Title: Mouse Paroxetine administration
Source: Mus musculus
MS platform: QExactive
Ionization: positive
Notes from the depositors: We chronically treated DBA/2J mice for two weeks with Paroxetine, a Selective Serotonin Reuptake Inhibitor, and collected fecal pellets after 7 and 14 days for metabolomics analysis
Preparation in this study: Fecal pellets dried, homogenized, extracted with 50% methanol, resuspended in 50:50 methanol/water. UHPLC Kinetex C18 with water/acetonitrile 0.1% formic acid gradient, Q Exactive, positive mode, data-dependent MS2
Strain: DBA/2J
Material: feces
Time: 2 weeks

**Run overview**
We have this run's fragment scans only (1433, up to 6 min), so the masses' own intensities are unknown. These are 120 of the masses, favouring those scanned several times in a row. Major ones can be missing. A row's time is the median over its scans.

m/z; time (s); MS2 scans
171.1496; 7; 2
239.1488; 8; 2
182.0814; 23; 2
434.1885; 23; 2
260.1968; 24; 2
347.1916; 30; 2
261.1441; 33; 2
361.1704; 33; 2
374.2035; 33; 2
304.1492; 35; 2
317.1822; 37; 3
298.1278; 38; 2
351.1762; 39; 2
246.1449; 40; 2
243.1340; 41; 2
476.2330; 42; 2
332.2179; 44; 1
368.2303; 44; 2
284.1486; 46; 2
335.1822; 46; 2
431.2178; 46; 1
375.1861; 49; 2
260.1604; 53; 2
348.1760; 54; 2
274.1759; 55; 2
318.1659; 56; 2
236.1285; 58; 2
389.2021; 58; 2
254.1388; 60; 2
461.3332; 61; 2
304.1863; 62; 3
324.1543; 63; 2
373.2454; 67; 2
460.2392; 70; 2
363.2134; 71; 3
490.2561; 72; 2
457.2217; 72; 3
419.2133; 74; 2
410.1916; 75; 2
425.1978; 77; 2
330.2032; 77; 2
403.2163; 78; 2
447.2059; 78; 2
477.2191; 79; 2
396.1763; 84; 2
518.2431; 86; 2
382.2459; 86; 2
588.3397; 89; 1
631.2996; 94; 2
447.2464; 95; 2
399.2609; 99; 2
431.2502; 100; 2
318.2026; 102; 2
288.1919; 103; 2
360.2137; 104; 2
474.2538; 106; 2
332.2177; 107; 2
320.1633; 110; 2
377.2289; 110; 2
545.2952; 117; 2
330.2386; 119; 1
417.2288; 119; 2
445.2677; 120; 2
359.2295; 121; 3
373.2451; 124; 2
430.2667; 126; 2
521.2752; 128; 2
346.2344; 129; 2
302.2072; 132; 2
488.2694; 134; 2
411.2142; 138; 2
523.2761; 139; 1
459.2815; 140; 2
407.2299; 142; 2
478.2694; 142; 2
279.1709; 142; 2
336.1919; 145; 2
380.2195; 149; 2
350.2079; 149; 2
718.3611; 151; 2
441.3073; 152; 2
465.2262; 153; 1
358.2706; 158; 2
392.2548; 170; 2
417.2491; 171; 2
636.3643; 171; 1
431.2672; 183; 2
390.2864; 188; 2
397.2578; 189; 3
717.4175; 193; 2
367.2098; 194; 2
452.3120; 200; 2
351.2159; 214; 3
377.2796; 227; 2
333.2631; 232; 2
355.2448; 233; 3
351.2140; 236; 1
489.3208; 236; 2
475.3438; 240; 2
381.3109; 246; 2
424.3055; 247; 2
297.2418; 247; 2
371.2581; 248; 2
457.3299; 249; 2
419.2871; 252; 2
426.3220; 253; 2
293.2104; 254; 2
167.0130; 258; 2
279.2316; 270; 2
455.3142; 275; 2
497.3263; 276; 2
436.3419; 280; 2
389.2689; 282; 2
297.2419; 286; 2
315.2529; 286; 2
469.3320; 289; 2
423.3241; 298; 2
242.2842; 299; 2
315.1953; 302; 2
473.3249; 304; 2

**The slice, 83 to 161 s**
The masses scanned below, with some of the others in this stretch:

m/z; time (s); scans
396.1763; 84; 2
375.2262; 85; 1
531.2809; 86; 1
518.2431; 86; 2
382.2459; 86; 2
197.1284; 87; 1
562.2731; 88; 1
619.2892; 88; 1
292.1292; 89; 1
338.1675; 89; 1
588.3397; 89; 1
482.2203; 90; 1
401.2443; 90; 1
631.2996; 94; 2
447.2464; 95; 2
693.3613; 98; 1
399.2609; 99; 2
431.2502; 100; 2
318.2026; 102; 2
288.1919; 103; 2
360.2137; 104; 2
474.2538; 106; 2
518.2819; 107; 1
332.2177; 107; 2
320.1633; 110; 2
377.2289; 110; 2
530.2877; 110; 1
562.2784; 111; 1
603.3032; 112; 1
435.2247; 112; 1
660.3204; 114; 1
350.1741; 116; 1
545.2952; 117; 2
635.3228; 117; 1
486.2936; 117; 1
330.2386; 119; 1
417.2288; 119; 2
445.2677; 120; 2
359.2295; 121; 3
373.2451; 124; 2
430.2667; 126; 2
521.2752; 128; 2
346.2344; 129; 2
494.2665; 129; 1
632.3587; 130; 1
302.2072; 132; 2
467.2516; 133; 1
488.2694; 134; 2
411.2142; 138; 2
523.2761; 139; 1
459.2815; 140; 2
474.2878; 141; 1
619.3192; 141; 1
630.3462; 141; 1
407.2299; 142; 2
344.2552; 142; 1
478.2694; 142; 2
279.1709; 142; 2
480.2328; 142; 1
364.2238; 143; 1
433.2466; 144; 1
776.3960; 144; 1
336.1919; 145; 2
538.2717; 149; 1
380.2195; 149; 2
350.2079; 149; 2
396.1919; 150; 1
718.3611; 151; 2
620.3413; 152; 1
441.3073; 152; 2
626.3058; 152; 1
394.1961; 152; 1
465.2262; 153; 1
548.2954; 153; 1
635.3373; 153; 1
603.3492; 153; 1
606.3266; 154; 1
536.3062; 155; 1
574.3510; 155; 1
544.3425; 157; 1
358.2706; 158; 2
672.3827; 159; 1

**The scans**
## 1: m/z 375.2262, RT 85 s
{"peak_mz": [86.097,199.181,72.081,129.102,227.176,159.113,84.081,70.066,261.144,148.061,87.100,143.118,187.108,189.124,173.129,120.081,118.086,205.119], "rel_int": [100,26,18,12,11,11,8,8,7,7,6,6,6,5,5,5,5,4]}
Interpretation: By mass alone: 86.097 C5H12N+, 84.081 C5H10N+, 72.081 C4H10N+, 70.066 C4H8N+. Ranked ion formulas (unconfirmed): C21H31N2O4+, score 0.09. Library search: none.

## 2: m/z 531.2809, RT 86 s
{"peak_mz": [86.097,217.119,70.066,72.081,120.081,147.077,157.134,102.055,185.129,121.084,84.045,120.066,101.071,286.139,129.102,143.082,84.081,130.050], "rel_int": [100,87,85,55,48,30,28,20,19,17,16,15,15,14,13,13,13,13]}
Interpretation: By mass alone: 147.077 C5H11N2O3+, 143.082 C6H11N2O2+, 130.050 C5H8NO3+, 102.055 C4H8NO2+, 101.071 C4H9N2O+, 86.097 C5H12N+, 84.081 C5H10N+, 84.045 C4H6NO+, 72.081 C4H10N+, 70.066 C4H8N+. No formula scored well. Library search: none.

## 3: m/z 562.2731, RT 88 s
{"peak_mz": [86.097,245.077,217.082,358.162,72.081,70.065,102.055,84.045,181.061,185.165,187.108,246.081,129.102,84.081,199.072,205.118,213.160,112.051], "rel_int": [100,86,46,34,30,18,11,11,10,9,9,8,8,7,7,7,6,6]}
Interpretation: Best ion formula, uncertain: C23H40N5O11+. A better scan would help confirm this. (p = 0.69).
Assigned peaks: 70.065: C4H8N+ | 72.081: C4H10N+ | 84.045: C4H6NO+ | 84.081: C5H10N+ | 86.097: C5H12N+ | 102.055: C4H8NO2+ | 112.051: C4H6N3O+ | 181.061: C8H9N2O3+ | 185.165: C10H21N2O+ | 187.108: C8H15N2O3+ | 199.072: C8H11N2O4+ | 205.118: C8H17N2O4+ | 213.160: C11H21N2O2+ | 217.082: C8H13N2O5+ | 245.077: C9H13N2O6+ | 358.162: C15H24N3O7+

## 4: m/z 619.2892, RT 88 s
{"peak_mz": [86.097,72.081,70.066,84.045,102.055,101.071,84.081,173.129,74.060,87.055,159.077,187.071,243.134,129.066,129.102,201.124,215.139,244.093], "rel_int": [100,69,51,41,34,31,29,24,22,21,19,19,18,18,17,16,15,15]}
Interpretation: By mass alone: 129.066 C5H9N2O2+, 102.055 C4H8NO2+, 101.071 C4H9N2O+, 87.055 C3H7N2O+, 86.097 C5H12N+, 84.081 C5H10N+, 84.045 C4H6NO+, 74.060 C3H8NO+, 72.081 C4H10N+, 70.066 C4H8N+. No formula scored well. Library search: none.

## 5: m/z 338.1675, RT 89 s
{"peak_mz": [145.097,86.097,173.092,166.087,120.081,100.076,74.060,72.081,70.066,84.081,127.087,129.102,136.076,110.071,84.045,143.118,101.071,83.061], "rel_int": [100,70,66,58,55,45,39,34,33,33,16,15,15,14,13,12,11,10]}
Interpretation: By mass alone: 145.097 C6H13N2O2+, 101.071 C4H9N2O+, 86.097 C5H12N+, 84.081 C5H10N+, 84.045 C4H6NO+, 83.061 C4H7N2+, 74.060 C3H8NO+, 72.081 C4H10N+, 70.066 C4H8N+. No formula scored well. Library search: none.

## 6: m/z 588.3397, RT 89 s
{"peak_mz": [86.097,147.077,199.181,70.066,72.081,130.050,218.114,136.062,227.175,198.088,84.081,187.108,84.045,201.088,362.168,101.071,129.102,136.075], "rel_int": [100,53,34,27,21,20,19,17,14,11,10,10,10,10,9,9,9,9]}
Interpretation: Ion C25H46N7O9+, likely [M+H]+ of C25H45N7O9; structure open. (p = 0.88). Class: Polypeptides.
Assigned peaks: 70.066: C4H8N+ | 72.081: C4H10N+ | 84.045: C4H6NO+ | 84.081: C5H10N+ | 86.097: C5H12N+ | 101.071: C4H9N2O+ | 130.050: C5H8NO3+ | 136.062: C5H6N5+ | 136.075: C8H10NO+ | 147.077: C5H11N2O3+ | 187.108: C8H15N2O3+ | 198.088: C8H12N3O3+ | 199.181: C11H23N2O+ | 227.175: C12H23N2O2+ | 362.168: C13H24N5O7+

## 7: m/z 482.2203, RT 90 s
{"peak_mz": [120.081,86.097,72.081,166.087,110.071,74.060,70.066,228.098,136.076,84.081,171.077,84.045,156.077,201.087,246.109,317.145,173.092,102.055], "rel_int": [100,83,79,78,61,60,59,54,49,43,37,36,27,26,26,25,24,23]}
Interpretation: Best ion formula, uncertain: C19H33N5NaO8+. This ion alone may not settle the call. (p = 0.70).
Assigned peaks: 70.066: C4H8N+ | 72.081: C4H10N+ | 74.060: C3H8NO+ | 84.045: C4H6NO+ | 84.081: C5H10N+ | 86.097: C5H12N+ | 102.055: C4H8NO2+ | 110.071: C5H8N3+ | 136.076: C8H10NO+ | 156.077: C6H10N3O2+ | 166.087: C9H12NO2+ | 171.077: C7H11N2O3+ | 173.092: C7H13N2O3+ | 201.087: C8H13N2O4+ | 228.098: C9H14N3O4+

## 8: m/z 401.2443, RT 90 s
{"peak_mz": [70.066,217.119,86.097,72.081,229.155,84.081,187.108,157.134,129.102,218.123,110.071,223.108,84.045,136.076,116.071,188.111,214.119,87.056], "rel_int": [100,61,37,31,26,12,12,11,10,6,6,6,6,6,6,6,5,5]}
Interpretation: By mass alone: 116.071 C5H10NO2+, 86.097 C5H12N+, 84.081 C5H10N+, 84.045 C4H6NO+, 72.081 C4H10N+, 70.066 C4H8N+. Ranked ion formulas (unconfirmed): C23H33N2O4+, score 0.30. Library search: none.

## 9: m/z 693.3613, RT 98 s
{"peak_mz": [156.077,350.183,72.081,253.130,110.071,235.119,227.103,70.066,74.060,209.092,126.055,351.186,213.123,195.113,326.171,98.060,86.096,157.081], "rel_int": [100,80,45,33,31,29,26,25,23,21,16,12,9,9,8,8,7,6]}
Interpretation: Best ion formula, uncertain: C31H49N8O10+. A better scan would help confirm this. (p = 0.64).
Assigned peaks: 70.066: C4H8N+ | 72.081: C4H10N+ | 74.060: C3H8NO+ | 86.096: C5H12N+ | 98.060: C5H8NO+ | 110.071: C5H8N3+ | 126.055: C6H8NO2+ | 156.077: C6H10N3O2+ | 195.113: C10H15N2O2+ | 209.092: C10H13N2O3+ | 213.123: C10H17N2O3+
Structure candidates for C31H48N8O10 [M+H]+, most likely first: CC(=O)NC(C(=O)NC(C(=O)NC(C(=O)N1CCCC1C(=O)N1CCCC1C(=O)NC(Cc1cnc[nH]1)C(=O)O)C(C)C)C(C)O)C(C)O (in silico): 0.10 | none of these: 0.90

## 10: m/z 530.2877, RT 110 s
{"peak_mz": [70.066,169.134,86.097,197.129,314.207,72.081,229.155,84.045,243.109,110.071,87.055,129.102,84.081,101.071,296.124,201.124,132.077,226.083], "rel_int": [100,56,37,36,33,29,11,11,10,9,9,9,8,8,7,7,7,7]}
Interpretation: By mass alone: 101.071 C4H9N2O+, 87.055 C3H7N2O+, 86.097 C5H12N+, 84.081 C5H10N+, 84.045 C4H6NO+, 72.081 C4H10N+, 70.066 C4H8N+. No formula scored well. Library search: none.

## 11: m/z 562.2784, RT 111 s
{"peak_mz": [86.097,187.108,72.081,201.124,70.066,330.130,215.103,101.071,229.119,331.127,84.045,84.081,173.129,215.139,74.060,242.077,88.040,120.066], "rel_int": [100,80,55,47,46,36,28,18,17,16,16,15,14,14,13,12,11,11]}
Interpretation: By mass alone: 101.071 C4H9N2O+, 88.040 C3H6NO2+, 86.097 C5H12N+, 84.081 C5H10N+, 84.045 C4H6NO+, 74.060 C3H8NO+, 72.081 C4H10N+, 70.066 C4H8N+. No formula scored well. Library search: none.

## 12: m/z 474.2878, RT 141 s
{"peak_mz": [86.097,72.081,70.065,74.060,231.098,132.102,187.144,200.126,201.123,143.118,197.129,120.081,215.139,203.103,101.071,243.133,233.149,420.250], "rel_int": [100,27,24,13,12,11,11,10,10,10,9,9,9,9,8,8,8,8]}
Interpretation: By mass alone: 101.071 C4H9N2O+, 86.097 C5H12N+, 74.060 C3H8NO+, 72.081 C4H10N+, 70.065 C4H8N+. No formula scored well. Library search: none.

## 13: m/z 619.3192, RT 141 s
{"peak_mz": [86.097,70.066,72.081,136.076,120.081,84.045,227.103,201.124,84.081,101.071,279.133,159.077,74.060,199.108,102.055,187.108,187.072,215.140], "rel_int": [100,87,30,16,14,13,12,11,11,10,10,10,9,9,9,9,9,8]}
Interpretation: By mass alone: 102.055 C4H8NO2+, 101.071 C4H9N2O+, 86.097 C5H12N+, 84.081 C5H10N+, 84.045 C4H6NO+, 74.060 C3H8NO+, 72.081 C4H10N+, 70.066 C4H8N+. No formula scored well. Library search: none.

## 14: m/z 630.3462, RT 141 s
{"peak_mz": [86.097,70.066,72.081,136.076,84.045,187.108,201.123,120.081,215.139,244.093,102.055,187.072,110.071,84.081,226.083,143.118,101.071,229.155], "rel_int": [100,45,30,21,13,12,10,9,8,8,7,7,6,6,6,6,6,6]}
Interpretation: By mass alone: 102.055 C4H8NO2+, 101.071 C4H9N2O+, 86.097 C5H12N+, 84.081 C5H10N+, 84.045 C4H6NO+, 72.081 C4H10N+, 70.066 C4H8N+. No formula scored well. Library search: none.

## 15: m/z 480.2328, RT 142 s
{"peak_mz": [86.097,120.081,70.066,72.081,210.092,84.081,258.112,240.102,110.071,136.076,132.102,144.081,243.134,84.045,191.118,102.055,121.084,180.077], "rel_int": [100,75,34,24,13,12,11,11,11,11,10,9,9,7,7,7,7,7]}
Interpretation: By mass alone: 144.081 C10H10N+, 102.055 C4H8NO2+, 86.097 C5H12N+, 84.081 C5H10N+, 84.045 C4H6NO+, 72.081 C4H10N+, 70.066 C4H8N+. No formula scored well. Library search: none.

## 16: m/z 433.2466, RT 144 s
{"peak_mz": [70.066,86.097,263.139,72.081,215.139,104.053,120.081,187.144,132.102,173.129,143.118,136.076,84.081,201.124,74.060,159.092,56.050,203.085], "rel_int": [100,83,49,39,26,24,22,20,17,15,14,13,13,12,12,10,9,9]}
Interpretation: By mass alone: 86.097 C5H12N+, 84.081 C5H10N+, 74.060 C3H8NO+, 72.081 C4H10N+, 70.066 C4H8N+, 56.050 C3H6N+. No formula scored well. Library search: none.

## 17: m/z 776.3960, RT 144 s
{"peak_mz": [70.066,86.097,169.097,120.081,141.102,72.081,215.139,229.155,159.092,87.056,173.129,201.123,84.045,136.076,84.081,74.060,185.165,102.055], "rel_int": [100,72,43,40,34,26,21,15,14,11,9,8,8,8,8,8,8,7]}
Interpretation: By mass alone: 159.092 C10H11N2+, 102.055 C4H8NO2+, 87.056 C3H7N2O+, 86.097 C5H12N+, 84.081 C5H10N+, 84.045 C4H6NO+, 74.060 C3H8NO+, 72.081 C4H10N+, 70.066 C4H8N+. No formula scored well. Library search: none.

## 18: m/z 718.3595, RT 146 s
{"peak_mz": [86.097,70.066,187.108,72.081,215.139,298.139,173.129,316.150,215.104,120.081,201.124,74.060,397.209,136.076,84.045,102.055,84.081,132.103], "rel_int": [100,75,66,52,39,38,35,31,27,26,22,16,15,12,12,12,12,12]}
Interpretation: Best ion formula, uncertain: C30H52N7O13+. The call may need more than this one scan. (p = 0.59).
Assigned peaks: 70.066: C4H8N+ | 72.081: C4H10N+ | 74.060: C3H8NO+ | 84.045: C4H6NO+ | 84.081: C5H10N+ | 86.097: C5H12N+ | 102.055: C4H8NO2+ | 132.103: C6H14NO2+ | 136.076: C8H10NO+ | 173.129: C8H17N2O2+ | 187.108: C8H15N2O3+ | 201.124: C9H17N2O3+ | 215.139: C10H19N2O3+ | 298.139: C13H20N3O5+

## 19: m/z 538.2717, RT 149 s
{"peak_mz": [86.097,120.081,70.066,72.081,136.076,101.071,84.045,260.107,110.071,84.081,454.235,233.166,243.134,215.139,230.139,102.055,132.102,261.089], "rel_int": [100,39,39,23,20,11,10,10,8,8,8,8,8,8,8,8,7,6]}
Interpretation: By mass alone: 102.055 C4H8NO2+, 101.071 C4H9N2O+, 86.097 C5H12N+, 84.081 C5H10N+, 84.045 C4H6NO+, 72.081 C4H10N+, 70.066 C4H8N+. No formula scored well. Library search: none.

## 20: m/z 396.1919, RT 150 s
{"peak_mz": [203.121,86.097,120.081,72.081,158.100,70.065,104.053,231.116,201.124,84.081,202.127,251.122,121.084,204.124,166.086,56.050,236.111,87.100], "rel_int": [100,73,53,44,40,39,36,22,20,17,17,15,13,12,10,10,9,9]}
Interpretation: By mass alone: 86.097 C5H12N+, 84.081 C5H10N+, 72.081 C4H10N+, 70.065 C4H8N+, 56.050 C3H6N+. No formula scored well. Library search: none.

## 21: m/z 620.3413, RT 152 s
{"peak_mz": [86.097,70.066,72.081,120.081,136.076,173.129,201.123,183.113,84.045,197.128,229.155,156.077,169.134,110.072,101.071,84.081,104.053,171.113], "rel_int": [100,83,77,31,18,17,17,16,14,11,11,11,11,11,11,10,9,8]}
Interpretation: By mass alone: 101.071 C4H9N2O+, 86.097 C5H12N+, 84.081 C5H10N+, 84.045 C4H6NO+, 72.081 C4H10N+, 70.066 C4H8N+. No formula scored well. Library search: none.

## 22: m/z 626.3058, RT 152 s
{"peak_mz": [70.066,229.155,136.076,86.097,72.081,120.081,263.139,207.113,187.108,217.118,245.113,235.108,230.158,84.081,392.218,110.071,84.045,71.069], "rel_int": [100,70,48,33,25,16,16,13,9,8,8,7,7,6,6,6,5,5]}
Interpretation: By mass alone: 86.097 C5H12N+, 84.081 C5H10N+, 84.045 C4H6NO+, 72.081 C4H10N+, 70.066 C4H8N+. No formula scored well. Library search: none.

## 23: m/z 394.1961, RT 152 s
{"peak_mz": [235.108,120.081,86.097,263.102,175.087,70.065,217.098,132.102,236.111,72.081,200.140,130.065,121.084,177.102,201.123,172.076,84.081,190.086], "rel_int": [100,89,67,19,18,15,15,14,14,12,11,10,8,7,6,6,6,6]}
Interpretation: Ion C19H28N3O6+, likely [M+H]+ of C19H27N3O6; structure open. (p = 0.99). Class: Polypeptides.
Assigned peaks: 70.065: C4H8N+ | 72.081: C4H10N+ | 84.081: C5H10N+ | 86.097: C5H12N+ | 130.065: C9H8N+ | 132.102: C6H14NO2+ | 172.076: C11H10NO+ | 175.087: C10H11N2O+ | 177.102: C10H13N2O+ | 190.086: C11H12NO2+ | 200.140: C9H18N3O2+ | 201.123: C9H17N2O3+ | 217.098: C12H13N2O2+ | 235.108: C12H15N2O3+ | 263.102: C13H15N2O4+
Structure candidates for C19H27N3O6 [M+H]+, most likely first: Asp-Phe-Ile, CCC(C)C(NC(=O)C(Cc1ccccc1)NC(=O)C(N)CC(=O)O)C(=O)O: 0.17 | Asp-Ile-Phe, CCC(C)C(NC(=O)C(N)CC(=O)O)C(=O)NC(Cc1ccccc1)C(=O)O: 0.04 | none of these: 0.79

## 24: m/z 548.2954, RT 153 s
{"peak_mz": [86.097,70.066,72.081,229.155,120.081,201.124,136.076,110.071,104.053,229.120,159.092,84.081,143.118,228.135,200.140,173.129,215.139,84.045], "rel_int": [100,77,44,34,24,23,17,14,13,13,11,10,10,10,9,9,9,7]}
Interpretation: By mass alone: 159.092 C10H11N2+, 86.097 C5H12N+, 84.081 C5H10N+, 84.045 C4H6NO+, 72.081 C4H10N+, 70.066 C4H8N+. No formula scored well. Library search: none.

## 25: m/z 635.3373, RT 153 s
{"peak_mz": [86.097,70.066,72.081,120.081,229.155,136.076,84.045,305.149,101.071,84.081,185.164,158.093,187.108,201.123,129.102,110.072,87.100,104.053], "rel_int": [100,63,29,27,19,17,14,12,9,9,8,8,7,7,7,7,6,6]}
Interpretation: By mass alone: 101.071 C4H9N2O+, 86.097 C5H12N+, 84.081 C5H10N+, 84.045 C4H6NO+, 72.081 C4H10N+, 70.066 C4H8N+. No formula scored well. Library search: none.

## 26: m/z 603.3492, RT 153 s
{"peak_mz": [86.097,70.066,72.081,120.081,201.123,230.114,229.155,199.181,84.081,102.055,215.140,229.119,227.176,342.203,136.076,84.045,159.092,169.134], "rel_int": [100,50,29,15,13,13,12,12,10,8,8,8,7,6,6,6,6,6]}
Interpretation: By mass alone: 159.092 C10H11N2+, 102.055 C4H8NO2+, 86.097 C5H12N+, 84.081 C5H10N+, 84.045 C4H6NO+, 72.081 C4H10N+, 70.066 C4H8N+. No formula scored well. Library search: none.

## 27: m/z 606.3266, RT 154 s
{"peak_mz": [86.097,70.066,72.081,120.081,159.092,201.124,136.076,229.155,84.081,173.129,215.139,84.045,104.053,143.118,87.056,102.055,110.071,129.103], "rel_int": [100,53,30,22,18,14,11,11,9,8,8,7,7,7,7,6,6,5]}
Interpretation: By mass alone: 159.092 C10H11N2+, 102.055 C4H8NO2+, 87.056 C3H7N2O+, 86.097 C5H12N+, 84.081 C5H10N+, 84.045 C4H6NO+, 72.081 C4H10N+, 70.066 C4H8N+. No formula scored well. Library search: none.

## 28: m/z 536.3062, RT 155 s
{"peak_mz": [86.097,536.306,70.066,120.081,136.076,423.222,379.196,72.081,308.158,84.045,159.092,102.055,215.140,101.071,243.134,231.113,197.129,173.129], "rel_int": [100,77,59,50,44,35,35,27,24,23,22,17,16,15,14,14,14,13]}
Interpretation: Best ion formula, uncertain: C26H42N5O7+. A better scan would help confirm this. (p = 0.61).
Assigned peaks: 70.066: C4H8N+ | 72.081: C4H10N+ | 84.045: C4H6NO+ | 86.097: C5H12N+ | 101.071: C4H9N2O+ | 102.055: C4H8NO2+ | 136.076: C8H10NO+ | 159.092: C10H11N2+ | 173.129: C8H17N2O2+ | 197.129: C10H17N2O2+ | 215.140: C10H19N2O3+ | 231.113: C13H15N2O2+ | 243.134: C11H19N2O4+ | 308.158: C10H22N5O6+ | 379.196: C18H27N4O5+ | 423.222: C20H31N4O6+ | 536.306: C26H42N5O7+ (precursor)

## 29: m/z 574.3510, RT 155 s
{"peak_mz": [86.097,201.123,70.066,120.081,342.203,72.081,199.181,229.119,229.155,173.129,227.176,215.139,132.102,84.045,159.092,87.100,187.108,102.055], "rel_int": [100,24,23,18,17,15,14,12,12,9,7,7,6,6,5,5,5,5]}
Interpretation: By mass alone: 159.092 C10H11N2+, 86.097 C5H12N+, 84.045 C4H6NO+, 72.081 C4H10N+, 70.066 C4H8N+. No formula scored well. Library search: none.

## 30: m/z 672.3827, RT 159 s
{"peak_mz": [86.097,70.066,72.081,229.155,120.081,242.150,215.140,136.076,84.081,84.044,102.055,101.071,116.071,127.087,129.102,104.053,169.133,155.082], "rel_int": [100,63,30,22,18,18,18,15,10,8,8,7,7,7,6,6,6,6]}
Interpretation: By mass alone: 116.071 C5H10NO2+, 102.055 C4H8NO2+, 101.071 C4H9N2O+, 86.097 C5H12N+, 84.081 C5H10N+, 84.044 C4H6NO+, 72.081 C4H10N+, 70.066 C4H8N+. No formula scored well. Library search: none.

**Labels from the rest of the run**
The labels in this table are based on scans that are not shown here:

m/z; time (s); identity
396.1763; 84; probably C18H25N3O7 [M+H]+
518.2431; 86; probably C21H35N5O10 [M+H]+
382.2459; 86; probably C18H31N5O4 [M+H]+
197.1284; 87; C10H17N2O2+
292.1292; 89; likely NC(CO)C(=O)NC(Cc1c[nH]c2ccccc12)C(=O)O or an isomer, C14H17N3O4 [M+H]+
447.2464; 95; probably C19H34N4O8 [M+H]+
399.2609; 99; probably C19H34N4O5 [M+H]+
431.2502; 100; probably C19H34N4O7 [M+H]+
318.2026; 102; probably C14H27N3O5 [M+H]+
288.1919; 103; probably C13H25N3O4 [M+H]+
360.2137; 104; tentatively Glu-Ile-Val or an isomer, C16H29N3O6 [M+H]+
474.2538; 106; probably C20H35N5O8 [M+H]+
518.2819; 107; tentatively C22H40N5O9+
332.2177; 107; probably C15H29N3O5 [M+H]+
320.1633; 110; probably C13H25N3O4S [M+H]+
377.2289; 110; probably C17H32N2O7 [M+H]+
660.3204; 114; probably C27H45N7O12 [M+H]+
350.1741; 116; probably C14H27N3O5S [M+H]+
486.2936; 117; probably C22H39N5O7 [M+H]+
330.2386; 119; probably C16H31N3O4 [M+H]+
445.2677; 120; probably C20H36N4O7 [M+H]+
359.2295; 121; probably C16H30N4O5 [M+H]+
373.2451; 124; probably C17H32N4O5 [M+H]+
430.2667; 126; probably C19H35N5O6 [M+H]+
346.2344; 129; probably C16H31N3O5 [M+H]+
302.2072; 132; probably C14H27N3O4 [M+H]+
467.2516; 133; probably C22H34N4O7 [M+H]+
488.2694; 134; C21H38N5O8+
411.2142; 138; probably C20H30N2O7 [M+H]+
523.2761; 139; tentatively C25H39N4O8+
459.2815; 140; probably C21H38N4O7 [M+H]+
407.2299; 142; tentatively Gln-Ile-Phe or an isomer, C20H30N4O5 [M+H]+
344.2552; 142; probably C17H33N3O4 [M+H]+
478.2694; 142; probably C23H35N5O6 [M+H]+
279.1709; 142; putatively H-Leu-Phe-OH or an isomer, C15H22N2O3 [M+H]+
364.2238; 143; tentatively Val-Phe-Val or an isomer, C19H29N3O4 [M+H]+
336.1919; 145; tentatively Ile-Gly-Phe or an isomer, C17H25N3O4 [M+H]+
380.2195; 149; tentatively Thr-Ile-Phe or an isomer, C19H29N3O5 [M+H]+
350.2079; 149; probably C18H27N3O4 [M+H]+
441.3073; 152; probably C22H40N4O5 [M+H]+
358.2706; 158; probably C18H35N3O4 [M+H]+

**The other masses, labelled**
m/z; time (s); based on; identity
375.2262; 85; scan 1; not assigned
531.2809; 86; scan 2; not assigned
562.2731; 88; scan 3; tentatively C23H40N5O11+
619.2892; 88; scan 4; not assigned
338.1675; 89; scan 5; not assigned
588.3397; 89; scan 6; probably C25H45N7O9 [M+H]+
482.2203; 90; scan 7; tentatively C19H33N5NaO8+
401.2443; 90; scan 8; not assigned
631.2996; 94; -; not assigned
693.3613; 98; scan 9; tentatively C31H49N8O10+
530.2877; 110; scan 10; not assigned
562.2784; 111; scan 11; not assigned
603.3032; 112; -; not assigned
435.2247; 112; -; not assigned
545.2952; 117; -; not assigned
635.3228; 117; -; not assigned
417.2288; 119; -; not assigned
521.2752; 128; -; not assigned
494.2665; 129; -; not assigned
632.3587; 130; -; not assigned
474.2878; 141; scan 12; not assigned
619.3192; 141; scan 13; not assigned
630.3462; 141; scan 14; not assigned
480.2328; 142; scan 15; not assigned
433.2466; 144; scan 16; not assigned
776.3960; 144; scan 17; not assigned
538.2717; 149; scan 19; not assigned
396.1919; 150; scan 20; not assigned
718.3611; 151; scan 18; tentatively C30H52N7O13+
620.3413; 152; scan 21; not assigned
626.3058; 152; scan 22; not assigned
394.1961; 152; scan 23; probably C19H27N3O6 [M+H]+
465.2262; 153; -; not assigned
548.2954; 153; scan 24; not assigned
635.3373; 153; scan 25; not assigned
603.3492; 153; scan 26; not assigned
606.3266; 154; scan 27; not assigned
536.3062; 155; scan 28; tentatively C26H42N5O7+
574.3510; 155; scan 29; not assigned
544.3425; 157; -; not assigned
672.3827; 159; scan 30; not assigned